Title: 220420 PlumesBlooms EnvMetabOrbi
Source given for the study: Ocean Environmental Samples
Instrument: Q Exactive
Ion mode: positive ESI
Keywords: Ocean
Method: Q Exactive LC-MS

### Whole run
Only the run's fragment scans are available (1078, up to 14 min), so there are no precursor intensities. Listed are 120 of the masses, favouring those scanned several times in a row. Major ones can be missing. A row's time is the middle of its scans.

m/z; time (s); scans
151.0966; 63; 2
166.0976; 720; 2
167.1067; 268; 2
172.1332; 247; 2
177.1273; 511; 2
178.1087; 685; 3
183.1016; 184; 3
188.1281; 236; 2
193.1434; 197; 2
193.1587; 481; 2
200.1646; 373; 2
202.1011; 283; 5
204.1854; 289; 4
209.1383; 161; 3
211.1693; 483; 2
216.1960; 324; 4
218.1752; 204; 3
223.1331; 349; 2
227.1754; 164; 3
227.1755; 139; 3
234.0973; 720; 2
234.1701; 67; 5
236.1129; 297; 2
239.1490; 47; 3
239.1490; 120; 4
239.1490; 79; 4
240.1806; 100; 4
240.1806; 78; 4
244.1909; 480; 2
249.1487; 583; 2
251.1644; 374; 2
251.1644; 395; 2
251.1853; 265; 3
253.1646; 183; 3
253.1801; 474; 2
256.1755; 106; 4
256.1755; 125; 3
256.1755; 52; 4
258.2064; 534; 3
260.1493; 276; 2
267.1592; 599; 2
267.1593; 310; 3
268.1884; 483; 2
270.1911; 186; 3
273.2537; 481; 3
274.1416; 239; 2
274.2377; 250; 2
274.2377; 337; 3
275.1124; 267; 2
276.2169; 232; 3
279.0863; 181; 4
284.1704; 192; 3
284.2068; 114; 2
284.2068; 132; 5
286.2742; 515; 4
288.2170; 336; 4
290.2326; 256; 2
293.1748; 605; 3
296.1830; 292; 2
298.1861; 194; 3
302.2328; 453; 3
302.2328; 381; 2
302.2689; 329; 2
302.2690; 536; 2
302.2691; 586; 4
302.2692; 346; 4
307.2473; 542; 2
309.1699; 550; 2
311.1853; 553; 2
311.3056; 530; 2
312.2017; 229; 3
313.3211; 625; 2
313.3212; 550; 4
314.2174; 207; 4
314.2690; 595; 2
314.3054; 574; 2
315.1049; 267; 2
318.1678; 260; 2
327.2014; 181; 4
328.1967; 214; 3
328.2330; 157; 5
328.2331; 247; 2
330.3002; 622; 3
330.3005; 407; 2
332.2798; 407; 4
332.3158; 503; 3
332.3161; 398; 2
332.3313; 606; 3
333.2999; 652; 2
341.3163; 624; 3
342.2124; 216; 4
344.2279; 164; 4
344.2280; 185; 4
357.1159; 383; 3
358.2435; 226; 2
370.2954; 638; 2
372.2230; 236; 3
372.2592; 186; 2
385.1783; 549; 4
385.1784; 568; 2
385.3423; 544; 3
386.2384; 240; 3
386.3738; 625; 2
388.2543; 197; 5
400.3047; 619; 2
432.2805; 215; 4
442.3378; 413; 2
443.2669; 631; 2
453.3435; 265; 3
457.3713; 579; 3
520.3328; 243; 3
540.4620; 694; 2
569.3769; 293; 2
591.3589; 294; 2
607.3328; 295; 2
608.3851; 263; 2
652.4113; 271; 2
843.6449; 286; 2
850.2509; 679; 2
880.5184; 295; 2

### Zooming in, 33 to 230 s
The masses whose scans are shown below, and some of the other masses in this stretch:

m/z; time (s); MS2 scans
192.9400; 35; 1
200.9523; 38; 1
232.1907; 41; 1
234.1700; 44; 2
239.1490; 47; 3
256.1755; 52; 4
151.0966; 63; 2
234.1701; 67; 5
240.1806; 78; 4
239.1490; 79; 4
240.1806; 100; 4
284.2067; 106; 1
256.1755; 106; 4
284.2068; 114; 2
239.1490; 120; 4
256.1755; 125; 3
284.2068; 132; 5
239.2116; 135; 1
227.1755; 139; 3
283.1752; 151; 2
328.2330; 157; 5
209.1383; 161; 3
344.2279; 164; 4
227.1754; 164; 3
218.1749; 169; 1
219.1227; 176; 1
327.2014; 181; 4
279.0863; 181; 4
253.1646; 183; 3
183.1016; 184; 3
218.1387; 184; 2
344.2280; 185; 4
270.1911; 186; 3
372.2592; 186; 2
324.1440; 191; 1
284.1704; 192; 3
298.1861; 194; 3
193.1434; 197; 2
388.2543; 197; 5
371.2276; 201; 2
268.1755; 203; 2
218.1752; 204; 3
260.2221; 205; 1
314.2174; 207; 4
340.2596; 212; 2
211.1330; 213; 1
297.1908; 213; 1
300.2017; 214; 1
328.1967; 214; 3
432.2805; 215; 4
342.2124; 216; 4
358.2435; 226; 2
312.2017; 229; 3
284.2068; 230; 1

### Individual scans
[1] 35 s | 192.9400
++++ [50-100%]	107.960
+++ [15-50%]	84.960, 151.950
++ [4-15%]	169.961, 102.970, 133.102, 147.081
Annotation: Likely inorganic or metal-containing ion. Estimated probability 0.80.

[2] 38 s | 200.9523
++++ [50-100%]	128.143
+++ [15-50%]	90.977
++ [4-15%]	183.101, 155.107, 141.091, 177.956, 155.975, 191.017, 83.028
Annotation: No formula scored well. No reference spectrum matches.

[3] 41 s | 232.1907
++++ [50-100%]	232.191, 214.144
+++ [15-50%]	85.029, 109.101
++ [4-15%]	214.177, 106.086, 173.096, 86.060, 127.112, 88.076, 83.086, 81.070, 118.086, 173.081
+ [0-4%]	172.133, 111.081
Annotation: Ion C12H26NO3+, likely [M+H]+ of C12H25NO3; structure open.

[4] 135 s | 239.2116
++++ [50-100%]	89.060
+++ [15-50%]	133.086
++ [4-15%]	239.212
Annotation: No formula scored well. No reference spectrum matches.

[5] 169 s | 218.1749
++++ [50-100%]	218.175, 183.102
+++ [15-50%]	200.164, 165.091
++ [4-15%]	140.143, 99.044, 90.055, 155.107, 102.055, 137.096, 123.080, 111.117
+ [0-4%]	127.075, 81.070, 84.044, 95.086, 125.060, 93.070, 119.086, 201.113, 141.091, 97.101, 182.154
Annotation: Ion C11H24NO3+, likely [M+H]+ of C11H23NO3; structure open. Estimated probability 0.76.
Assigned peaks: 218.175 C11H24NO3+ precursor | 200.164 C11H22NO2+ (H2O lost) | 182.154 C11H20NO+ (2 H2O lost) | 155.107 C9H15O2+ | 141.091 C8H13O2+ | 140.143 C9H18N+ (C2H6O3 lost) | 137.096 C9H13O+ | 123.080 C8H11O+ | 119.086 C9H11+ | 111.117 C8H15+ | 102.055 C4H8NO2+ | 99.044 C5H7O2+ | 97.101 C7H13+ | 95.086 C7H11+ | 93.070 C7H9+ | 90.055 C3H8NO2+ | 84.044 C4H6NO+ | 81.070 C6H9+

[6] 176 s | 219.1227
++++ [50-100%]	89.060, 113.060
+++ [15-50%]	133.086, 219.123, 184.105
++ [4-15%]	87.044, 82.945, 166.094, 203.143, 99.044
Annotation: Ion C10H19O5+, likely [M+H]+ of C10H18O5; structure open. Estimated probability 0.85.
Assigned peaks: 219.123 C10H19O5+ precursor | 133.086 C6H13O3+ (C4H6O2 lost) | 113.060 C6H9O2+ | 99.044 C5H7O2+ | 89.060 C4H9O2+ | 87.044 C4H7O2+

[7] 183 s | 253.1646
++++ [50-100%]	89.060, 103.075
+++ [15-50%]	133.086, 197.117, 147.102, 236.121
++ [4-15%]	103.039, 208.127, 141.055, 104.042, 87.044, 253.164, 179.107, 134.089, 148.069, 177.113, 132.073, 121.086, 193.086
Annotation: [M+H]+ of C11H24O6, probably 2,5,8,11,14-Pentaoxahexadecan-16-ol, COCCOCCOCCOCCOCCO. Estimated probability 0.81. Class: Organooxygen compounds.
Chance of each structure for C11H24O6 [M+H]+: 2,5,8,11,14-Pentaoxahexadecan-16-ol, COCCOCCOCCOCCOCCO 0.81 | not listed 0.19
Assigned peaks: 253.164 C11H25O6+ precursor | 177.113 C8H17O4+ (C3H8O2 lost) | 147.102 C7H15O3+ (*CCOCCOCCOC) | 133.086 C6H13O3+ | 121.086 C5H13O3+ | 103.075 C5H11O2+ (*CCOCCOC) | 103.039 C4H7O3+ | 89.060 C4H9O2+ | 87.044 C4H7O2+

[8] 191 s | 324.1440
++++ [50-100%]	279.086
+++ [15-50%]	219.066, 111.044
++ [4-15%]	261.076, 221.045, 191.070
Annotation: Best ion formula, uncertain: C16H22NO6+. Estimated probability 0.83.
Assigned peaks: 279.086 C14H15O6+ (C2H7N lost) | 261.076 C14H13O5+ | 221.045 C11H9O5+ | 219.066 C12H11O4+ | 191.070 C11H11O3+ | 111.044 C6H7O2+

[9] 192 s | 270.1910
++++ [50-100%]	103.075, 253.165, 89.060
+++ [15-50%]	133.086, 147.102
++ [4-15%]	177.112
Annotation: Elutes with scan 7, and the two masses fit one molecule, C11H24O6, as [M+H]+ there and [M+NH4]+ here. [M+NH4]+ of C11H24O6: 2,5,8,11,14-Pentaoxahexadecan-16-ol, COCCOCCOCCOCCOCCO. Estimated probability 0.95. Class: Organooxygen compounds.
Chance of each structure for C11H24O6 [M+NH4]+: 2,5,8,11,14-Pentaoxahexadecan-16-ol, COCCOCCOCCOCCOCCO 0.95 | not listed 0.05
Assigned peaks: 253.165 C11H25O6+ (NH3 lost) | 177.112 C8H17O4+ | 147.102 C7H15O3+ (*CCOCCOCCOC) | 133.086 C6H13O3+ | 103.075 C5H11O2+ (*CCOCCOC) | 89.060 C4H9O2+

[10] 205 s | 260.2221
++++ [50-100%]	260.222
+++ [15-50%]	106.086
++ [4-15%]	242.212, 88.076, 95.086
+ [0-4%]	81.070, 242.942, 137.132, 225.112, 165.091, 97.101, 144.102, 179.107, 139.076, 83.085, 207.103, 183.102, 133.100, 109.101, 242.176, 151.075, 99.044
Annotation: Composition C14H30NO3+; not identified further. Estimated probability 0.99.
Assigned peaks: 260.222 C14H30NO3+ precursor | 242.212 C14H28NO2+ (H2O lost) | 144.102 C7H14NO2+ | 139.076 C8H11O2+ | 137.132 C10H17+ | 109.101 C8H13+ | 106.086 C4H12NO2+ | 99.044 C5H7O2+ | 97.101 C7H13+ | 95.086 C7H11+ | 88.076 C4H10NO+ | 83.085 C6H11+ | 81.070 C6H9+

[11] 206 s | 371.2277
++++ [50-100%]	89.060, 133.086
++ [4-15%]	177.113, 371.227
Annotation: [M+H]+ of C16H34O9: Octaethylene glycol, OCCOCCOCCOCCOCCOCCOCCOCCO. Estimated probability 0.92. Class: Organooxygen compounds.
Chance of each structure for C16H34O9 [M+H]+: Octaethylene glycol, OCCOCCOCCOCCOCCOCCOCCOCCO 0.92 | not listed 0.08
Assigned peaks: 371.227 C16H35O9+ precursor | 177.113 C8H17O4+ (*CCOCCOCCOCCO) | 133.086 C6H13O3+ (*CCOCCOCCO) | 89.060 C4H9O2+ (*CCOCCO)

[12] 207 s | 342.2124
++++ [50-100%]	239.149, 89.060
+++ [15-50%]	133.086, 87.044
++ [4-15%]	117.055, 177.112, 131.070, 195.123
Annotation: Ion C14H32NO8+, likely [M+NH4]+ of C14H28O8; structure open. Estimated probability 0.85.
Chance of each structure for C14H28O8 [M+NH4]+: COC(=O)CCOCCOCCOCCOCCOCCO 0.05 | CC(C)(OCCOCCOCCOCCOCCO)C(=O)O (in silico) 0.04 | formylmethyl hexaethylene glycol, O=CCOCCOCCOCCOCCOCCOCCO 0.03 | not listed 0.88
Assigned peaks: 239.149 C10H23O6+ | 195.123 C8H19O5+ | 177.112 C8H17O4+ | 133.086 C6H13O3+ | 131.070 C6H11O3+ | 117.055 C5H9O3+ | 89.060 C4H9O2+ | 87.044 C4H7O2+

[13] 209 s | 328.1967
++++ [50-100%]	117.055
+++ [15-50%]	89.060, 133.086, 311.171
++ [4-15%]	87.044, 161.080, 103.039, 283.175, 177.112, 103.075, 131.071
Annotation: [M+NH4]+ of C13H26O8, probably COC(=O)COCCOCCOCCOCCOCCO. Estimated probability 0.72. Class: Carboxylic acids and derivatives.
Chance of each structure for C13H26O8 [M+NH4]+: COC(=O)COCCOCCOCCOCCOCCO 0.72 | not listed 0.28
Assigned peaks: 311.171 C13H27O8+ (NH3 lost) | 283.175 C12H27O7+ (CH3NO lost) | 177.112 C8H17O4+ (*CCOCCOCCOCCO) | 161.080 C7H13O4+ | 133.086 C6H13O3+ (*CCOCCOCCO) | 131.071 C6H11O3+ | 117.055 C5H9O3+ | 103.075 C5H11O2+ | 103.039 C4H7O3+ | 89.060 C4H9O2+ (*CCOCCO) | 87.044 C4H7O2+

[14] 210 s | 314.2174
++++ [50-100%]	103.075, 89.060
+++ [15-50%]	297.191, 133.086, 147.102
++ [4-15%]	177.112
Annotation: [M+NH4]+ of C13H28O7, probably hexaethylene glycol monomethyl ether, COCCOCCOCCOCCOCCOCCO. Estimated probability 0.80. Class: Organooxygen compounds.
Chance of each structure for C13H28O7 [M+NH4]+: hexaethylene glycol monomethyl ether, COCCOCCOCCOCCOCCOCCO 0.80 | not listed 0.20
Assigned peaks: 297.191 C13H29O7+ (NH3 lost) | 147.102 C7H15O3+ (*CCOCCOCCOC) | 133.086 C6H13O3+ | 103.075 C5H11O2+ (*CCOCCOC) | 89.060 C4H9O2+

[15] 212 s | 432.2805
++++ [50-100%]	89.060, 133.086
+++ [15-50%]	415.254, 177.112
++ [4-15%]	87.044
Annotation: [M+NH4]+ of C18H38O10, probably Nonaethylene glycol, OCCOCCOCCOCCOCCOCCOCCOCCOCCO. Estimated probability 0.88. Class: Organooxygen compounds.
Chance of each structure for C18H38O10 [M+NH4]+: Nonaethylene glycol, OCCOCCOCCOCCOCCOCCOCCOCCOCCO 0.88 | not listed 0.12
Assigned peaks: 415.254 C18H39O10+ (NH3 lost) | 177.112 C8H17O4+ (*CCOCCOCCOCCO) | 133.086 C6H13O3+ (*CCOCCOCCO) | 89.060 C4H9O2+ (*CCOCCO) | 87.044 C4H7O2+

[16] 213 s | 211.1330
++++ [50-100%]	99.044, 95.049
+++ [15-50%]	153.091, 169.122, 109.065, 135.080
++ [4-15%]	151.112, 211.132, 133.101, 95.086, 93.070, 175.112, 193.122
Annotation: Composition C12H19O3+; not identified further. Estimated probability 1.00.
Assigned peaks: 211.132 C12H19O3+ precursor | 193.122 C12H17O2+ (H2O lost) | 175.112 C12H15O+ (2 H2O lost) | 169.122 C10H17O2+ (C2H2O lost) | 153.091 C9H13O2+ (C3H6O lost) | 151.112 C10H15O+ (C2H4O2 lost) | 135.080 C9H11O+ (C3H8O2 lost) | 133.101 C10H13+ (C2H6O3 lost) | 109.065 C7H9O+ | 99.044 C5H7O2+ | 95.086 C7H11+ | 95.049 C6H7O+ | 93.070 C7H9+

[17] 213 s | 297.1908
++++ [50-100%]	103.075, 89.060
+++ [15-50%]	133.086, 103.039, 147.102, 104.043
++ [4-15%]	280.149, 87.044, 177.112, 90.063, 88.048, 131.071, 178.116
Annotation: [M+H]+ of C13H28O7; best candidate, uncertain: hexaethylene glycol monomethyl ether, COCCOCCOCCOCCOCCOCCO. Estimated probability 0.53. Class: Organooxygen compounds.
Chance of each structure for C13H28O7 [M+H]+: hexaethylene glycol monomethyl ether, COCCOCCOCCOCCOCCOCCO 0.53 | not listed 0.47
Assigned peaks: 177.112 C8H17O4+ | 147.102 C7H15O3+ | 133.086 C6H13O3+ | 131.071 C6H11O3+ | 103.075 C5H11O2+ | 103.039 C4H7O3+ | 89.060 C4H9O2+ | 87.044 C4H7O2+

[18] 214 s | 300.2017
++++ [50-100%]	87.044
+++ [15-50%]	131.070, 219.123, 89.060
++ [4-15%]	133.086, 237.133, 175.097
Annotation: Ion C12H30NO7+, likely [M+NH4]+ of C12H26O7; structure open. Estimated probability 0.98. Class: Organooxygen compounds.
Chance of each structure for C12H26O7 [M+NH4]+: COC(COCCOCCOCCOCCO)OC 0.27 | not listed 0.73
Assigned peaks: 237.133 C10H21O6+ | 219.123 C10H19O5+ | 133.086 C6H13O3+ | 131.070 C6H11O3+ | 89.060 C4H9O2+ | 87.044 C4H7O2+

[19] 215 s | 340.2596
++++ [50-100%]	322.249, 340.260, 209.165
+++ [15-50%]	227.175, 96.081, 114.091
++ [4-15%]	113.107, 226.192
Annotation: [M+H]+ of C18H33N3O3, probably O=C1CCCCCNC(=O)CCCCCNC(=O)CCCCCN1. Estimated probability 0.75. Class: Lactams.
Chance of each structure for C18H33N3O3 [M+H]+: O=C1CCCCCNC(=O)CCCCCNC(=O)CCCCCN1 0.75 | not listed 0.25
Assigned peaks: 340.260 C18H34N3O3+ precursor | 322.249 C18H32N3O2+ (H2O lost) | 227.175 C12H23N2O2+ | 226.192 C12H24N3O+ | 209.165 C12H21N2O+ | 114.091 C6H12NO+ | 113.107 C6H13N2+ | 96.081 C6H10N+

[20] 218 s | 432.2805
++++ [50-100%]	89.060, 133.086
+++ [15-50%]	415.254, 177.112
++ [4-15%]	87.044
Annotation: [M+NH4]+ of C18H38O10, probably Nonaethylene glycol, OCCOCCOCCOCCOCCOCCOCCOCCOCCO. Estimated probability 0.88. Class: Organooxygen compounds.
Chance of each structure for C18H38O10 [M+NH4]+: Nonaethylene glycol, OCCOCCOCCOCCOCCOCCOCCOCCOCCO 0.88 | not listed 0.12
Assigned peaks: 415.254 C18H39O10+ (NH3 lost) | 177.112 C8H17O4+ (*CCOCCOCCOCCO) | 133.086 C6H13O3+ (*CCOCCOCCO) | 89.060 C4H9O2+ (*CCOCCO) | 87.044 C4H7O2+

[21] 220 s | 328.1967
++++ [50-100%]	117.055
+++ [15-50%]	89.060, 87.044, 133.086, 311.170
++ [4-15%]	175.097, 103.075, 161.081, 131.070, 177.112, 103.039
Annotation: [M+NH4]+ of C13H26O8, probably COC(=O)COCCOCCOCCOCCOCCO. Estimated probability 0.72. Class: Carboxylic acids and derivatives.
Chance of each structure for C13H26O8 [M+NH4]+: COC(=O)COCCOCCOCCOCCOCCO 0.72 | not listed 0.28
Assigned peaks: 311.170 C13H27O8+ (NH3 lost) | 177.112 C8H17O4+ (*CCOCCOCCOCCO) | 175.097 C8H15O4+ | 161.081 C7H13O4+ | 133.086 C6H13O3+ (*CCOCCOCCO) | 131.070 C6H11O3+ | 117.055 C5H9O3+ | 103.075 C5H11O2+ | 103.039 C4H7O3+ | 89.060 C4H9O2+ (*CCOCCO) | 87.044 C4H7O2+

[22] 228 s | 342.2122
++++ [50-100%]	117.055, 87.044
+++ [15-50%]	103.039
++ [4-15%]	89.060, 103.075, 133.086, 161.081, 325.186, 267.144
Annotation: Ion C14H32NO8+, likely [M+NH4]+ of C14H28O8; structure open. Estimated probability 0.98.
Chance of each structure for C14H28O8 [M+NH4]+: COC(=O)CCOCCOCCOCCOCCOCCO 0.11 | formylmethyl hexaethylene glycol, O=CCOCCOCCOCCOCCOCCOCCO 0.05 | not listed 0.84
Assigned peaks: 325.186 C14H29O8+ (NH3 lost) | 267.144 C11H23O7+ (C3H9NO lost) | 161.081 C7H13O4+ | 133.086 C6H13O3+ | 117.055 C5H9O3+ | 103.075 C5H11O2+ | 103.039 C4H7O3+ | 89.060 C4H9O2+ | 87.044 C4H7O2+

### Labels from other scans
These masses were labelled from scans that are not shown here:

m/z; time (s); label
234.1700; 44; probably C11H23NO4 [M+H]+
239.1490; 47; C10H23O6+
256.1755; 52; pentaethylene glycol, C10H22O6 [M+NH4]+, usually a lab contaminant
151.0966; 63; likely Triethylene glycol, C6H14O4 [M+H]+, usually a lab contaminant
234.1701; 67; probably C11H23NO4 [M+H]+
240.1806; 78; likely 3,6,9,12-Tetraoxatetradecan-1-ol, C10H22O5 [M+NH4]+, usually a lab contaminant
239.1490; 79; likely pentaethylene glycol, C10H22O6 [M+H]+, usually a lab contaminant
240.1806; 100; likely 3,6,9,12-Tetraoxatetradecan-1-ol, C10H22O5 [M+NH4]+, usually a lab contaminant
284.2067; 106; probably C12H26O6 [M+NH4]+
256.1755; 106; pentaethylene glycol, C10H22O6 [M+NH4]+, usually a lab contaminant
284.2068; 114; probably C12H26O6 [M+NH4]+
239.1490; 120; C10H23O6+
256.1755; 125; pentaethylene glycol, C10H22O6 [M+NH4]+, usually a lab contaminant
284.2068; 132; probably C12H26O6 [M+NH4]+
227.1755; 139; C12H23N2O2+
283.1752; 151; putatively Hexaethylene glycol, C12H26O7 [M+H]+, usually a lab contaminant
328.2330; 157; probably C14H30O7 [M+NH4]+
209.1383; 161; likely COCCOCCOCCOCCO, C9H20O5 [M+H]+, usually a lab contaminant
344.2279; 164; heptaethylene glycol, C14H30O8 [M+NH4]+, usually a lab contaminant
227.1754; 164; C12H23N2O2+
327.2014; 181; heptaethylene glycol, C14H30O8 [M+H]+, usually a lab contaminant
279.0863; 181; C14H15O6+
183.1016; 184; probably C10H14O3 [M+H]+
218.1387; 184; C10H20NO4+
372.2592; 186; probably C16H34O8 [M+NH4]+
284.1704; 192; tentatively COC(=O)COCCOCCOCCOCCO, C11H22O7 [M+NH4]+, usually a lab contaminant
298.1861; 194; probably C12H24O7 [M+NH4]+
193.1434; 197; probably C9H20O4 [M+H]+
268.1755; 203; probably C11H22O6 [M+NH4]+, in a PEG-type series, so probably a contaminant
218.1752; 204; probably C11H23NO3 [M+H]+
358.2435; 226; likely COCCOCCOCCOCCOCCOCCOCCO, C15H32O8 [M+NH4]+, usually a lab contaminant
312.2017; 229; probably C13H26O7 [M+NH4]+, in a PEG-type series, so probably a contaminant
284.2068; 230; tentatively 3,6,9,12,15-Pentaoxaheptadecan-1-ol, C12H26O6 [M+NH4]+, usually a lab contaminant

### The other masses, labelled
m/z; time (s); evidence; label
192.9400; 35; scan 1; probably an inorganic or metal-containing ion
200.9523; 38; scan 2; unknown
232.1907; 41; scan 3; probably C12H25NO3 [M+H]+
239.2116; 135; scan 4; unknown
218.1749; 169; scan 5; probably C11H23NO3 [M+H]+
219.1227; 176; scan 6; probably C10H18O5 [M+H]+
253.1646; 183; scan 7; likely 2,5,8,11,14-Pentaoxahexadecan-16-ol, C11H24O6 [M+H]+, usually a lab contaminant
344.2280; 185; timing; probably [M+NH4]+ of the molecule that gives 327.2014 (heptaethylene glycol), usually a lab contaminant
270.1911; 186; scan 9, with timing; probably [M+NH4]+ of the molecule that gives 253.1646 (likely 2,5,8,11,14-Pentaoxahexadecan-16-ol), usually a lab contaminant
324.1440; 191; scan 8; tentatively C16H22NO6+
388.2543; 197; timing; probably [M+NH4]+ of the molecule that gives 371.2276 (Octaethylene glycol), usually a lab contaminant
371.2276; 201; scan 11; Octaethylene glycol, C16H34O9 [M+H]+, usually a lab contaminant
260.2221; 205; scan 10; C14H30NO3+
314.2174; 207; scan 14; likely hexaethylene glycol monomethyl ether, C13H28O7 [M+NH4]+, usually a lab contaminant
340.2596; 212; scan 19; likely O=C1CCCCCNC(=O)CCCCCNC(=O)CCCCCN1, C18H33N3O3 [M+H]+, usually a lab contaminant
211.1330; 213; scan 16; C12H19O3+
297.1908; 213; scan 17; tentatively hexaethylene glycol monomethyl ether, C13H28O7 [M+H]+, usually a lab contaminant
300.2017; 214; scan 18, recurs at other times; probably C12H26O7 [M+NH4]+ (perhaps background, or a peak's tail)
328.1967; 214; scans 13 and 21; likely COC(=O)COCCOCCOCCOCCOCCO, C13H26O8 [M+NH4]+, usually a lab contaminant
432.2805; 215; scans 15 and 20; likely Nonaethylene glycol, C18H38O10 [M+NH4]+, usually a lab contaminant
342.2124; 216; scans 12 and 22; probably C14H28O8 [M+NH4]+

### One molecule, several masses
- At 181 s, 2 masses probably come from one molecule, heptaethylene glycol (C14H30O8), usually a lab contaminant: 327.2014 [M+H]+ and 344.2280 [M+NH4]+.
- At 183 s, 2 masses probably come from one molecule, likely 2,5,8,11,14-Pentaoxahexadecan-16-ol (C11H24O6), usually a lab contaminant: 253.1646 [M+H]+ and 270.1911 [M+NH4]+.
- At 201 s, 2 masses probably come from one molecule, Octaethylene glycol (C16H34O9), usually a lab contaminant: 371.2276 [M+H]+ and 388.2543 [M+NH4]+.